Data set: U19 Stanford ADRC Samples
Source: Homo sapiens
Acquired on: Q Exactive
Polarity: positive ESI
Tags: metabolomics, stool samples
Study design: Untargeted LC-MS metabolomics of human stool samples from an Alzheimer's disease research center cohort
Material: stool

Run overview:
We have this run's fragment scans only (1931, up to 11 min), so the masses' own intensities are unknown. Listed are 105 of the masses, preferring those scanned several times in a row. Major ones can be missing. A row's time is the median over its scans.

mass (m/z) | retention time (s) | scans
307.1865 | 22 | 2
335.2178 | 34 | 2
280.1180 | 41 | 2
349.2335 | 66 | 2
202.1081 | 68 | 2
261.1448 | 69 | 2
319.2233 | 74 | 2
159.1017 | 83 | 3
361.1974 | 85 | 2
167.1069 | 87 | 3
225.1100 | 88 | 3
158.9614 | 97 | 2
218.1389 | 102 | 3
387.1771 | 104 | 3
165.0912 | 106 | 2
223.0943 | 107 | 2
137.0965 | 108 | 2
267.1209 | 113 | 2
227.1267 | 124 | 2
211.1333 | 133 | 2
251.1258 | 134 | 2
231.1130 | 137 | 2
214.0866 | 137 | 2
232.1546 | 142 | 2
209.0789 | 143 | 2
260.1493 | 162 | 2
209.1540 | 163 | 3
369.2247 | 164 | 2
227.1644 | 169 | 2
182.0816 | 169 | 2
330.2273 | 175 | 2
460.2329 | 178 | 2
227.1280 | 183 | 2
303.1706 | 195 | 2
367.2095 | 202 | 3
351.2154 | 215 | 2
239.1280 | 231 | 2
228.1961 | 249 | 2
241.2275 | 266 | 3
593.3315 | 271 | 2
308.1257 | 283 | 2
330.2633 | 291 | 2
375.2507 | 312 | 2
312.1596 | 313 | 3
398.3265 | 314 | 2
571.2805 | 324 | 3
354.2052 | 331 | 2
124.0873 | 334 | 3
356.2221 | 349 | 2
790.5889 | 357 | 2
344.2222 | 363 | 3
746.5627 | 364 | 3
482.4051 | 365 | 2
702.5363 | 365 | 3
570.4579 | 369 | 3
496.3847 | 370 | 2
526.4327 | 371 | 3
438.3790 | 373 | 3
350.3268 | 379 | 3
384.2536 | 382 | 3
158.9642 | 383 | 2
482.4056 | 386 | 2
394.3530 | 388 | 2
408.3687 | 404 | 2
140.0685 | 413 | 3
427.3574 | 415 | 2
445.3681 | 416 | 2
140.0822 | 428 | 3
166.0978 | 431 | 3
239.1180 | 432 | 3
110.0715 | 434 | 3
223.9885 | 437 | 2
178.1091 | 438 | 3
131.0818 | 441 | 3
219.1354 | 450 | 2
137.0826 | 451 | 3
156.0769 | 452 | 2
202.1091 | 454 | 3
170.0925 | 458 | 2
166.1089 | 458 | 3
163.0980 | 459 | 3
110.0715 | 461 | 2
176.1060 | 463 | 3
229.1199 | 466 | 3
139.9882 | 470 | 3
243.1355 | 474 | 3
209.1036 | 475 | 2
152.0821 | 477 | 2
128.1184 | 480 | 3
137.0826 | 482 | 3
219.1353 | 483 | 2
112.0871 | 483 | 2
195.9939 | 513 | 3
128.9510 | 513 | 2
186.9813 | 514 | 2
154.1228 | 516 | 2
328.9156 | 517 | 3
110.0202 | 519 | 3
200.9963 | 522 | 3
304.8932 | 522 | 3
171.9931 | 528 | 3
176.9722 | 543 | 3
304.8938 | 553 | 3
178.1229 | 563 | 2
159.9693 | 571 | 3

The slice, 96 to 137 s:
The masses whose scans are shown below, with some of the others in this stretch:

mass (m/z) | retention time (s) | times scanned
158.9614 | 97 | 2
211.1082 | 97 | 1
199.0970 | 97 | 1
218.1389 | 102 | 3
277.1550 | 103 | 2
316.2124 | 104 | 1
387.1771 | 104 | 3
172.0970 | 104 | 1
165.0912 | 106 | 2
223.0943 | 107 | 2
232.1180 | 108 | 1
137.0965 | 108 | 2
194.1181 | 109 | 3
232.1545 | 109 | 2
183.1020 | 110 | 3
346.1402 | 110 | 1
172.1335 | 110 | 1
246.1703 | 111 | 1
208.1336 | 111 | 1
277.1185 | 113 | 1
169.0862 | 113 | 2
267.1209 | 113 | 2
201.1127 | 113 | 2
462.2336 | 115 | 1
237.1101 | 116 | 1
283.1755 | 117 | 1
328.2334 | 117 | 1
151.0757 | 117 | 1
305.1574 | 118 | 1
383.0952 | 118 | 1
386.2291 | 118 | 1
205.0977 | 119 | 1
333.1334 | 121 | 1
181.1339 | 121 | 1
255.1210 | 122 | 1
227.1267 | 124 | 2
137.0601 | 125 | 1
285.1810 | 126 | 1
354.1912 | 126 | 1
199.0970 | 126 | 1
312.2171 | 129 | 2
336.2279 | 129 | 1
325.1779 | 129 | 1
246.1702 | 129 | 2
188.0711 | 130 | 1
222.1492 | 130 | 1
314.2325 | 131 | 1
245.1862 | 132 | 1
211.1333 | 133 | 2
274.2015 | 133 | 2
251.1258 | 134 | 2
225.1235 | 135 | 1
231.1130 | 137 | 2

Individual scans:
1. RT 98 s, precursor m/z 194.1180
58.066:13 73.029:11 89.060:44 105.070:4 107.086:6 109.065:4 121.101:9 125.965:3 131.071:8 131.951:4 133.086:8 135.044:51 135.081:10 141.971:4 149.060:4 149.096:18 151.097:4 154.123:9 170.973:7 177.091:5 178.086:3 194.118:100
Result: Composition C11H16NO2+; not identified further. Confidence 0.99.
Annotated peaks: m/z 58.066 C3H8N+ | m/z 73.029 C3H5O2+ | m/z 105.070 C8H9+ (loss of C3H7NO2) | m/z 107.086 C8H11+ (loss of C3H5NO2) | m/z 109.065 C7H9O+ (loss of C4H7NO) | m/z 121.101 C9H13+ (loss of C2H3NO2) | m/z 135.044 C8H7O2+ (loss of C3H9N) | m/z 135.081 C9H11O+ (loss of C2H5NO) | m/z 149.060 C9H9O2+ (loss of C2H7N) | m/z 149.096 C10H13O+ (loss of CH3NO) | m/z 177.091 C11H13O2+ (loss of NH3) | m/z 178.086 C10H12NO2+ (loss of CH4) | m/z 194.118 C11H16NO2+ precursor

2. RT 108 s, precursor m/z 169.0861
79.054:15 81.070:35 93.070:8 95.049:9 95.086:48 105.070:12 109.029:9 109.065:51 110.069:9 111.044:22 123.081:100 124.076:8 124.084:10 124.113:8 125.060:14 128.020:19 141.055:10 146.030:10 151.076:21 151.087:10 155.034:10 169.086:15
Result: Composition C9H13O3+; not identified further. Confidence 1.00.
Annotated peaks: m/z 79.054 C6H7+ (loss of C3H6O3) | m/z 81.070 C6H9+ (loss of C3H4O3) | m/z 93.070 C7H9+ (loss of C2H4O3) | m/z 95.049 C6H7O+ (loss of C3H6O2) | m/z 95.086 C7H11+ (loss of C2H2O3) | m/z 105.070 C8H9+ (loss of CH2O2 + H2O) | m/z 109.029 C6H5O2+ (loss of C3H8O) | m/z 109.065 C7H9O+ (loss of C2H4O2) | m/z 111.044 C6H7O2+ (loss of C3H6O) | m/z 123.081 C8H11O+ (loss of CH2O2) | m/z 125.060 C7H9O2+ (loss of C2H4O) | m/z 141.055 C7H9O3+ (loss of C2H4) | m/z 151.076 C9H11O2+ (loss of H2O) | m/z 169.086 C9H13O3+ precursor

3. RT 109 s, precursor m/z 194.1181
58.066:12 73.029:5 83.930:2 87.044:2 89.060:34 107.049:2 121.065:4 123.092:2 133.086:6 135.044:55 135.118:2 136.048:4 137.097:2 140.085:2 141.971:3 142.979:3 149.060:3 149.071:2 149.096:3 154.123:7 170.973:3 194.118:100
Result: Composition C11H16NO2+; not identified further. Confidence 0.99.
Ranked candidates: (3-carboxyphenyl)methyl-trimethylazanium, C[N+](C)(C)Cc1cccc(C(=O)O)c1 as [M]+: 22% | (4-carboxyphenyl)methyl-trimethylazanium, C[N+](C)(C)Cc1ccc(C(=O)O)cc1 as [M]+: 17% | 1,3-Benzodioxolylbutanamine, CCC(N)Cc1ccc2c(c1)OCO2 as [M+H]+: 11% | C[N+](C)(C)CC(=O)c1ccc(O)cc1 as [M]+ (in silico): 3% | not listed: 47%
Annotated peaks: m/z 58.066 C3H8N+ | m/z 73.029 C3H5O2+ | m/z 87.044 C4H7O2+ | m/z 107.049 C7H7O+ (loss of C4H9NO) | m/z 121.065 C8H9O+ (loss of C3H7NO) | m/z 135.044 C8H7O2+ (loss of C3H9N) | m/z 135.118 C10H15+ (loss of CHNO2) | m/z 137.097 C9H13O+ (loss of C2H3NO) | m/z 149.060 C9H9O2+ (loss of C2H7N) | m/z 149.096 C10H13O+ (loss of CH3NO) | m/z 194.118 C11H16NO2+ precursor

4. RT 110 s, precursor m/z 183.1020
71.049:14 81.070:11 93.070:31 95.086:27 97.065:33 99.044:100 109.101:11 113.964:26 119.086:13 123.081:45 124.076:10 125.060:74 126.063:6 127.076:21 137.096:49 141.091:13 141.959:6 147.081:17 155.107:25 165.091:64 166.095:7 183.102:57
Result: Composition C10H15O3+; not identified further. Confidence 1.00.
Annotated peaks: m/z 71.049 C4H7O+ | m/z 81.070 C6H9+ | m/z 93.070 C7H9+ (loss of C3H6O3) | m/z 95.086 C7H11+ (loss of C3H4O3) | m/z 97.065 C6H9O+ (loss of C4H6O2) | m/z 99.044 C5H7O2+ (loss of C5H8O) | m/z 109.101 C8H13+ (loss of C2H2O3) | m/z 119.086 C9H11+ (loss of CH2O2 + H2O) | m/z 123.081 C8H11O+ (loss of C2H4O2) | m/z 125.060 C7H9O2+ (loss of C3H6O) | m/z 127.076 C7H11O2+ (loss of C3H4O) | m/z 137.096 C9H13O+ (loss of CH2O2) | m/z 141.091 C8H13O2+ (loss of C2H2O) | m/z 147.081 C10H11O+ (loss of 2 H2O) | m/z 155.107 C9H15O2+ (loss of CO) | m/z 165.091 C10H13O2+ (loss of H2O) | m/z 183.102 C10H15O3+ precursor

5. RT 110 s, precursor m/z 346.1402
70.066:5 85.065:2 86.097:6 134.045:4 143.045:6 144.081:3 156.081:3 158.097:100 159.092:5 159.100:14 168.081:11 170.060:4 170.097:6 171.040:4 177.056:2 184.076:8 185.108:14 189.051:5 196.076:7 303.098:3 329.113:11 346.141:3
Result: Ion C17H20N3O5+, likely [M+H]+ of C17H19N3O5; structure open. Confidence 0.96. Likely class: Carboxylic acids and derivatives.
Ranked candidates for C17H19N3O5 [M+H]+: CC1NC(C(=O)NC(CC(=O)O)C(=O)O)Cc2c1[nH]c1ccccc21 (in silico): 22% | not listed: 78%
Annotated peaks: m/z 70.066 C4H8N+ | m/z 86.097 C5H12N+ | m/z 134.045 C4H8NO4+ | m/z 143.045 C5H7N2O3+ | m/z 158.097 C11H12N+ | m/z 159.092 C10H11N2+ | m/z 168.081 C12H10N+ | m/z 170.097 C12H12N+ | m/z 184.076 C12H10NO+ | m/z 185.108 C12H13N2+ | m/z 189.051 C6H9N2O5+ | m/z 196.076 C13H10NO+ | m/z 329.113 C17H17N2O5+ (loss of NH3) | m/z 346.141 C17H20N3O5+ precursor

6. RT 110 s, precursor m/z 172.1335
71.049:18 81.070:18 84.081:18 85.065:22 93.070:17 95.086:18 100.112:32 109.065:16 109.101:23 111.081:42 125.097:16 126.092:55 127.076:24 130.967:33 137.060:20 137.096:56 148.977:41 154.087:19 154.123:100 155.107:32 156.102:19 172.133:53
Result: Composition C9H18NO2+; not identified further. A better scan would help confirm this. Confidence 0.98.
Ranked candidates for C9H17NO2 [M+H]+: gabapentin, NCC1(CC(=O)O)CCCCC1: 44% | not listed: 56%
Annotated peaks: m/z 71.049 C4H7O+ | m/z 81.070 C6H9+ (loss of C3H9NO2) | m/z 84.081 C5H10N+ (loss of C4H8O2) | m/z 85.065 C5H9O+ (loss of C4H9NO) | m/z 93.070 C7H9+ | m/z 95.086 C7H11+ (loss of C2H7NO2) | m/z 100.112 C6H14N+ (loss of C3H4O2) | m/z 109.065 C7H9O+ | m/z 109.101 C8H13+ (loss of CH5NO2) | m/z 111.081 C7H11O+ (loss of C2H7NO) | m/z 125.097 C8H13O+ (loss of CH5NO) | m/z 126.092 C7H12NO+ (loss of C2H6O) | m/z 127.076 C7H11O2+ (loss of C2H7N) | m/z 137.096 C9H13O+ (loss of H2O + NH3) | m/z 154.123 C9H16NO+ (loss of H2O) | m/z 155.107 C9H15O2+ (loss of NH3) | m/z 156.102 C8H14NO2+ (loss of CH4) | m/z 172.133 C9H18NO2+ precursor

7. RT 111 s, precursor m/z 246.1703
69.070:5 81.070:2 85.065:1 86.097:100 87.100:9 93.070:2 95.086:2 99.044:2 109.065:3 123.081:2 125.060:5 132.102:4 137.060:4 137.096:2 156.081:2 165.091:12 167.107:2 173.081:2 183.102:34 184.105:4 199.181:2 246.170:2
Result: Composition C12H24NO4+; not identified further. Confidence 1.00. Likely class: Carboxylic acids and derivatives.
Annotated peaks: m/z 69.070 C5H9+ | m/z 86.097 C5H12N+ | m/z 125.060 C7H9O2+ | m/z 165.091 C10H13O2+ | m/z 183.102 C10H15O3+ | m/z 246.170 C12H24NO4+ precursor

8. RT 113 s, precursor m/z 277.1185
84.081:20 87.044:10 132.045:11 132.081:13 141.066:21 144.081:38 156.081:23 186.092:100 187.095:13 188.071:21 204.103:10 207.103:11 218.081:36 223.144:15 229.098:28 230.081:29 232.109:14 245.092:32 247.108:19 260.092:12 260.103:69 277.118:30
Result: Composition C14H17N2O4+; not identified further. Confidence 0.91.
Annotated peaks: m/z 84.081 C5H10N+ | m/z 87.044 C4H7O2+ | m/z 132.045 C8H6NO+ | m/z 132.081 C9H10N+ | m/z 141.066 C6H9N2O2+ | m/z 144.081 C10H10N+ | m/z 156.081 C11H10N+ | m/z 186.092 C12H12NO+ (loss of C2H5NO3) | m/z 188.071 C11H10NO2+ (loss of C3H7NO2) | m/z 204.103 C12H14NO2+ (loss of C2H3NO2) | m/z 207.103 C12H15O3+ (loss of C2H2N2O) | m/z 218.081 C12H12NO3+ (loss of C2H5NO) | m/z 229.098 C13H13N2O2+ (loss of CH4O2) | m/z 230.081 C13H12NO3+ (loss of CH5NO) | m/z 245.092 C13H13N2O3+ (loss of CH4O) | m/z 247.108 C13H15N2O3+ (loss of CH2O) | m/z 260.092 C14H14NO4+ (loss of NH3) | m/z 277.118 C14H17N2O4+ precursor

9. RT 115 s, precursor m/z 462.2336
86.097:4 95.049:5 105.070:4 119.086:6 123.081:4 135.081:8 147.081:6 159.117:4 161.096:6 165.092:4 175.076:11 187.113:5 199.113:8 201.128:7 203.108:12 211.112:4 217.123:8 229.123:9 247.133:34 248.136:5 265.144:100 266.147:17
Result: Ion C21H36NO10+, likely [M+NH4]+ of C21H32O10; structure open. Confidence 0.97. Likely class: Prenol lipids.
Ranked candidates for C21H32O10 [M+NH4]+: dihydrophaseic acid 4-O-glucoside, CC(C=CC1(O)C2(C)COC1(C)CC(OC1OC(CO)C(O)C(O)C1O)C2)=CC(=O)O: 27% | CC1C2(OC3OC(CO)C(O)C(O)C3O)CC34CC(=O)OC3(CC(O)C4C)C1(C)CO2: 5% | not listed: 68%
Annotated peaks: m/z 95.049 C6H7O+ | m/z 105.070 C8H9+ | m/z 119.086 C9H11+ | m/z 135.081 C9H11O+ | m/z 147.081 C10H11O+ | m/z 159.117 C12H15+ | m/z 161.096 C11H13O+ | m/z 165.092 C10H13O2+ | m/z 175.076 C11H11O2+ | m/z 187.113 C13H15O+ | m/z 199.113 C14H15O+ | m/z 201.128 C14H17O+ | m/z 203.108 C13H15O2+ | m/z 211.112 C15H15O+ | m/z 217.123 C14H17O2+ | m/z 229.123 C15H17O2+ | m/z 247.133 C15H19O3+ | m/z 265.144 C15H21O4+

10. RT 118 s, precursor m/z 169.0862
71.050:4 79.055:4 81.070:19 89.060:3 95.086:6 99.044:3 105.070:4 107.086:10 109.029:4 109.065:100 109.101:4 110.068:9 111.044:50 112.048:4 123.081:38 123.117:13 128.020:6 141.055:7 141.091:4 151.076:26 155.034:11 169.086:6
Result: Composition C9H13O3+; not identified further. Confidence 1.00.
Annotated peaks: m/z 79.055 C6H7+ (loss of C3H6O3) | m/z 81.070 C6H9+ (loss of C3H4O3) | m/z 95.086 C7H11+ (loss of C2H2O3) | m/z 107.086 C8H11+ (loss of CH2O3) | m/z 109.029 C6H5O2+ (loss of C3H8O) | m/z 109.065 C7H9O+ (loss of C2H4O2) | m/z 111.044 C6H7O2+ (loss of C3H6O) | m/z 123.081 C8H11O+ (loss of CH2O2) | m/z 141.055 C7H9O3+ (loss of C2H4) | m/z 141.091 C8H13O2+ (loss of CO) | m/z 151.076 C9H11O2+ (loss of H2O) | m/z 169.086 C9H13O3+ precursor

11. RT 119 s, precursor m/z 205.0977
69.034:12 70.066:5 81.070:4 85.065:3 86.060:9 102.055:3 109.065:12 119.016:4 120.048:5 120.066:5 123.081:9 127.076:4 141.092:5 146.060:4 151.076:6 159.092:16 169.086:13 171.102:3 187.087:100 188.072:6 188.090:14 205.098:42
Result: Composition C11H13N2O2+; not identified further. Confidence 1.00.
Annotated peaks: m/z 69.034 C4H5O+ | m/z 70.066 C4H8N+ | m/z 81.070 C6H9+ | m/z 86.060 C4H8NO+ | m/z 109.065 C7H9O+ (loss of C4H4N2O) | m/z 123.081 C8H11O+ (loss of C3H2N2O) | m/z 127.076 C7H11O2+ (loss of C4H2N2) | m/z 151.076 C9H11O2+ (loss of C2H2N2) | m/z 159.092 C10H11N2+ (loss of CH2O2) | m/z 187.087 C11H11N2O+ (loss of H2O) | m/z 188.072 C11H10NO2+ (loss of NH3) | m/z 205.098 C11H13N2O2+ precursor

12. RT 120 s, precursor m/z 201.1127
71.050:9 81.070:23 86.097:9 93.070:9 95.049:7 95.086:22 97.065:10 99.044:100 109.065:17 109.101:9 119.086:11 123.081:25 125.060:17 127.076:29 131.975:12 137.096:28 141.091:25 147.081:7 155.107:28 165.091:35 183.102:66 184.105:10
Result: Composition C10H17O4+; not identified further. Confidence 1.00.
Annotated peaks: m/z 71.050 C4H7O+ | m/z 81.070 C6H9+ | m/z 93.070 C7H9+ | m/z 95.049 C6H7O+ | m/z 95.086 C7H11+ | m/z 97.065 C6H9O+ | m/z 99.044 C5H7O2+ | m/z 109.065 C7H9O+ (loss of C3H8O3) | m/z 109.101 C8H13+ (loss of C2H4O4) | m/z 119.086 C9H11+ | m/z 123.081 C8H11O+ (loss of C2H6O3) | m/z 125.060 C7H9O2+ (loss of C3H8O2) | m/z 127.076 C7H11O2+ (loss of C3H6O2) | m/z 137.096 C9H13O+ (loss of CH2O2 + H2O) | m/z 141.091 C8H13O2+ (loss of C2H4O2) | m/z 147.081 C10H11O+ (loss of 3 H2O) | m/z 155.107 C9H15O2+ (loss of CH2O2) | m/z 165.091 C10H13O2+ (loss of 2 H2O) | m/z 183.102 C10H15O3+ (loss of H2O)

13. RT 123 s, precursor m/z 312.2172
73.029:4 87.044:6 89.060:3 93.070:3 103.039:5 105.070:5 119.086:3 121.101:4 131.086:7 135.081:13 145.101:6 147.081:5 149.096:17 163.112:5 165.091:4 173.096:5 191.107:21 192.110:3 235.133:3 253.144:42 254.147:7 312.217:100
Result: Ion C17H30NO4+, likely [M]+ of C17H30NO4; structure open. Confidence 0.94.
Ranked candidates for C17H30NO4 [M]+: C[N+](C)(C)CCOC(=O)CC1CCC(=O)C1CC=CCCO (in silico): 11% | not listed: 89%
Annotated peaks: m/z 73.029 C3H5O2+ | m/z 87.044 C4H7O2+ | m/z 93.070 C7H9+ | m/z 103.039 C4H7O3+ | m/z 105.070 C8H9+ | m/z 119.086 C9H11+ | m/z 121.101 C9H13+ | m/z 131.086 C10H11+ | m/z 135.081 C9H11O+ | m/z 145.101 C11H13+ | m/z 147.081 C10H11O+ | m/z 149.096 C10H13O+ | m/z 163.112 C11H15O+ | m/z 165.091 C10H13O2+ | m/z 235.133 C14H19O3+ | m/z 253.144 C14H21O4+ (loss of C3H9N) | m/z 312.217 C17H30NO4+ precursor

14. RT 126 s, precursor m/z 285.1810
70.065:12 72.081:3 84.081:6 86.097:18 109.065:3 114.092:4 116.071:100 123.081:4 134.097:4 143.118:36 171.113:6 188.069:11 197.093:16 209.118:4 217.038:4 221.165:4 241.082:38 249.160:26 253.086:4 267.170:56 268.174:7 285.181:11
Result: Ion formula probably C14H25N2O4+. Confidence 0.82.
Annotated peaks: m/z 70.065 C4H8N+ | m/z 84.081 C5H10N+ | m/z 86.097 C5H12N+ | m/z 116.071 C5H10NO2+ | m/z 143.118 C7H15N2O+ | m/z 171.113 C8H15N2O2+ | m/z 197.093 C9H13N2O3+ (loss of C5H12O) | m/z 221.165 C13H21N2O+ (loss of CH2O2 + H2O) | m/z 249.160 C14H21N2O2+ (loss of 2 H2O) | m/z 267.170 C14H23N2O3+ (loss of H2O) | m/z 285.181 C14H25N2O4+ precursor

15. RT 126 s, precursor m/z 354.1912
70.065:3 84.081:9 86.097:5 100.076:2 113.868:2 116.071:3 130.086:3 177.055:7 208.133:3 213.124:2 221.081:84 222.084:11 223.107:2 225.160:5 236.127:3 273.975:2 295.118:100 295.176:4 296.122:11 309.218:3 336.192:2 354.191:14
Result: Composition C18H28NO6+; not identified further. Confidence 0.99.
Annotated peaks: m/z 84.081 C5H10N+ | m/z 86.097 C5H12N+ | m/z 177.055 C10H9O3+ | m/z 221.081 C12H13O4+ | m/z 295.118 C15H19O6+ (loss of C3H9N) | m/z 354.191 C18H28NO6+ precursor

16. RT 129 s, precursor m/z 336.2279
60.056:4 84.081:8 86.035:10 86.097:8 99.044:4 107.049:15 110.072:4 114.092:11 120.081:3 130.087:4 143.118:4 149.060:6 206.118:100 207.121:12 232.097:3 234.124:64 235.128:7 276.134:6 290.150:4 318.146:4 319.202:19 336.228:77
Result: Ion C18H30N3O3+, likely [M+H]+ of C18H29N3O3; structure open. Confidence 0.90. Likely class: Phenols.
Ranked candidates for C18H29N3O3 [M+H]+: CC(=O)NCCCCNCCCNC(=O)CCc1ccc(O)cc1 (in silico): 20% | not listed: 80%
Annotated peaks: m/z 84.081 C5H10N+ | m/z 86.097 C5H12N+ | m/z 99.044 C5H7O2+ | m/z 107.049 C7H7O+ | m/z 114.092 C6H12NO+ | m/z 130.087 C6H12NO2+ | m/z 143.118 C7H15N2O+ | m/z 149.060 C9H9O2+ | m/z 206.118 C12H16NO2+ | m/z 234.124 C12H16N3O2+ | m/z 319.202 C18H27N2O3+ (loss of NH3) | m/z 336.228 C18H30N3O3+ precursor

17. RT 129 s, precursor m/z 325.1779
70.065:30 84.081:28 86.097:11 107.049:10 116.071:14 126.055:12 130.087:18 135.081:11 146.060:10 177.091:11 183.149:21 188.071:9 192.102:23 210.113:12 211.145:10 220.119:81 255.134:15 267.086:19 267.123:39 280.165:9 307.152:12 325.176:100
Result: Small ions: 135.081 C9H11O+, 130.087 C6H12NO2+, 126.055 C6H8NO2+, 116.071 C5H10NO2+, 107.049 C7H7O+, 86.097 C5H12N+, 84.081 C5H10N+, 70.065 C4H8N+. Possible markers: 84.081 (lysine or pipecolate immonium), 70.065 (proline immonium).

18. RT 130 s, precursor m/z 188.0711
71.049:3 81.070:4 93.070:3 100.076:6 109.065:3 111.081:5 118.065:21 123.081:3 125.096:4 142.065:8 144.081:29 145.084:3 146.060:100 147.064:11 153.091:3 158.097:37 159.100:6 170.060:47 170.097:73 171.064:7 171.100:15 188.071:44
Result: Composition C11H10NO2+; not identified further. May be an in-source fragment. Confidence 0.99.
Annotated peaks: m/z 118.065 C8H8N+ (loss of C3H2O2) | m/z 142.065 C10H8N+ (loss of CH2O2) | m/z 144.081 C10H10N+ (loss of CO2) | m/z 146.060 C9H8NO+ (loss of C2H2O) | m/z 170.060 C11H8NO+ (loss of H2O) | m/z 188.071 C11H10NO2+ precursor

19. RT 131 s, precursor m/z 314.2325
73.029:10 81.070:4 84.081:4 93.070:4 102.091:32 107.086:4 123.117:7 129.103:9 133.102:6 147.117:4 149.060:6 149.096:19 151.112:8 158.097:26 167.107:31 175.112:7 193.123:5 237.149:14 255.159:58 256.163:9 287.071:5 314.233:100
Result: Ion formula probably C17H32NO4+. Confidence 0.59.
Annotated peaks: m/z 73.029 C3H5O2+ | m/z 81.070 C6H9+ | m/z 84.081 C5H10N+ | m/z 93.070 C7H9+ | m/z 102.091 C5H12NO+ | m/z 107.086 C8H11+ | m/z 123.117 C9H15+ | m/z 133.102 C10H13+ | m/z 147.117 C11H15+ | m/z 149.060 C9H9O2+ | m/z 149.096 C10H13O+ | m/z 151.112 C10H15O+ | m/z 158.097 C11H12N+ | m/z 167.107 C10H15O2+ | m/z 237.149 C14H21O3+ | m/z 255.159 C14H23O4+ (loss of C3H9N) | m/z 314.233 C17H32NO4+ precursor

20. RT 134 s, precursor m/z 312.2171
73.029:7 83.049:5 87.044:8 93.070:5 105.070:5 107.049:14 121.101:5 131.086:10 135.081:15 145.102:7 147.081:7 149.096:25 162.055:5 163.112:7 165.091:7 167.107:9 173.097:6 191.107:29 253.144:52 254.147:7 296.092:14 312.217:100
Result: Ion C17H30NO4+, likely [M]+ of C17H30NO4; structure open. Confidence 0.93.
Ranked candidates for C17H30NO4 [M]+: C[N+](C)(C)CCOC(=O)CC1CCC(=O)C1CC=CCCO (in silico): 11% | not listed: 89%
Annotated peaks: m/z 73.029 C3H5O2+ | m/z 83.049 C5H7O+ | m/z 87.044 C4H7O2+ | m/z 93.070 C7H9+ | m/z 105.070 C8H9+ | m/z 107.049 C7H7O+ | m/z 121.101 C9H13+ | m/z 131.086 C10H11+ | m/z 135.081 C9H11O+ | m/z 145.102 C11H13+ | m/z 147.081 C10H11O+ | m/z 149.096 C10H13O+ | m/z 162.055 C9H8NO2+ | m/z 163.112 C11H15O+ | m/z 165.091 C10H13O2+ | m/z 167.107 C10H15O2+ | m/z 253.144 C14H21O4+ (loss of C3H9N) | m/z 312.217 C17H30NO4+ precursor

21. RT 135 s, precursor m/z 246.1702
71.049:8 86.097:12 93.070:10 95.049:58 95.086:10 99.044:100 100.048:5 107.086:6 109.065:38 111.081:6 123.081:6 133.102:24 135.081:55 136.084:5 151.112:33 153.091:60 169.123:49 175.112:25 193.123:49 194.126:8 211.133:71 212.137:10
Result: Composition C12H24NO4+; not identified further. Confidence 1.00.
Annotated peaks: m/z 71.049 C4H7O+ | m/z 93.070 C7H9+ | m/z 95.049 C6H7O+ | m/z 95.086 C7H11+ | m/z 99.044 C5H7O2+ | m/z 107.086 C8H11+ | m/z 109.065 C7H9O+ | m/z 111.081 C7H11O+ | m/z 123.081 C8H11O+ | m/z 133.102 C10H13+ | m/z 135.081 C9H11O+ | m/z 151.112 C10H15O+ | m/z 153.091 C9H13O2+ | m/z 169.123 C10H17O2+ (loss of C2H7NO2) | m/z 175.112 C12H15O+ | m/z 193.123 C12H17O2+ (loss of 2 H2O + NH3) | m/z 211.133 C12H19O3+ (loss of H2O + NH3)

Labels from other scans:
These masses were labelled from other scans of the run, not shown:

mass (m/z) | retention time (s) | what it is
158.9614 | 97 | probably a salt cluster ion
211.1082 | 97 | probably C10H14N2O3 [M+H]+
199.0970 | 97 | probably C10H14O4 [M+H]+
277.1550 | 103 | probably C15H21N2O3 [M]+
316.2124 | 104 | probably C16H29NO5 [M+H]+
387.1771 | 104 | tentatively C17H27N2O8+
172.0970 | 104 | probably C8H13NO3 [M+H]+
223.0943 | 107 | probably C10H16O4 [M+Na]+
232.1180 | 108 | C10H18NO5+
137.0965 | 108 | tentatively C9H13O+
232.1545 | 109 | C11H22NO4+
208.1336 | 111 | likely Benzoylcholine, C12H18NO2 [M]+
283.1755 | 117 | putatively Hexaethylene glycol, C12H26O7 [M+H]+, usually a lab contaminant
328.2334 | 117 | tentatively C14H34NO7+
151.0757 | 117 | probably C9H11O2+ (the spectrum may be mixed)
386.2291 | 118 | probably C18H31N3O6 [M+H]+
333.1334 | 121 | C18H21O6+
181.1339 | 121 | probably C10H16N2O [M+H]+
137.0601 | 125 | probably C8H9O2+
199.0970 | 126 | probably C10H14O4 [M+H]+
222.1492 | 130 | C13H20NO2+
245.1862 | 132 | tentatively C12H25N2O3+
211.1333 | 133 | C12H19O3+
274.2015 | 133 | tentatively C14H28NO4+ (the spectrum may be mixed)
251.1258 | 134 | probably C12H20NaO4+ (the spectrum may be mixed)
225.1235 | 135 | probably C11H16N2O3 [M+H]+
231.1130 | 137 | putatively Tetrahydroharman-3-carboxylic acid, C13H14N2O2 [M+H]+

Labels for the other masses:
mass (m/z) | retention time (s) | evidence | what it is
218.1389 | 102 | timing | probably [M+NH4]+ of the molecule that gives 223.0943 (C10H16O4)
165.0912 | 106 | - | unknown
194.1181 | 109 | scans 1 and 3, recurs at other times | C11H16NO2+ (perhaps background, or a peak's tail)
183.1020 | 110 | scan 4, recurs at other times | C10H15O3+ (perhaps background, or a peak's tail)
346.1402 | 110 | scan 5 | probably C17H19N3O5 [M+H]+
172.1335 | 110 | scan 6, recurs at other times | probably C9H18NO2+ (perhaps background, or a peak's tail)
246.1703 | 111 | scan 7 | C12H24NO4+
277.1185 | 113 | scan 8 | C14H17N2O4+
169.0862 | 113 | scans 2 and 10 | C9H13O3+
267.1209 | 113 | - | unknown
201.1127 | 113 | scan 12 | C10H17O4+
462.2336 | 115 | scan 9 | probably C21H32O10 [M+NH4]+
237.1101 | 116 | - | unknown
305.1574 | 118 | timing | probably [M+Na]+ of the molecule that gives 283.1755 (putatively Hexaethylene glycol), usually a lab contaminant
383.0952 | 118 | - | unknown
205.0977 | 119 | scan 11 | C11H13N2O2+
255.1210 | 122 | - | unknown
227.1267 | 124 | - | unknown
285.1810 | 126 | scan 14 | tentatively C14H25N2O4+
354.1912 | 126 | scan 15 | C18H28NO6+
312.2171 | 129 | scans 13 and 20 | probably C17H30NO4 [M]+
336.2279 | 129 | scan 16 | probably C18H29N3O3 [M+H]+
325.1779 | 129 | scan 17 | unknown
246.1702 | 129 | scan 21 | C12H24NO4+
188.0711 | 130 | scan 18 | C11H10NO2+
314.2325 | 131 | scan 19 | tentatively C17H32NO4+

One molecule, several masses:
- At 107 s, 2 masses probably come from one molecule, C10H16O4: 223.0943 [M+Na]+ and 218.1389 [M+NH4]+.
- At 117 s, 2 masses probably come from one molecule, putatively Hexaethylene glycol (C12H26O7), usually a lab contaminant: 283.1755 [M+H]+ and 305.1574 [M+Na]+.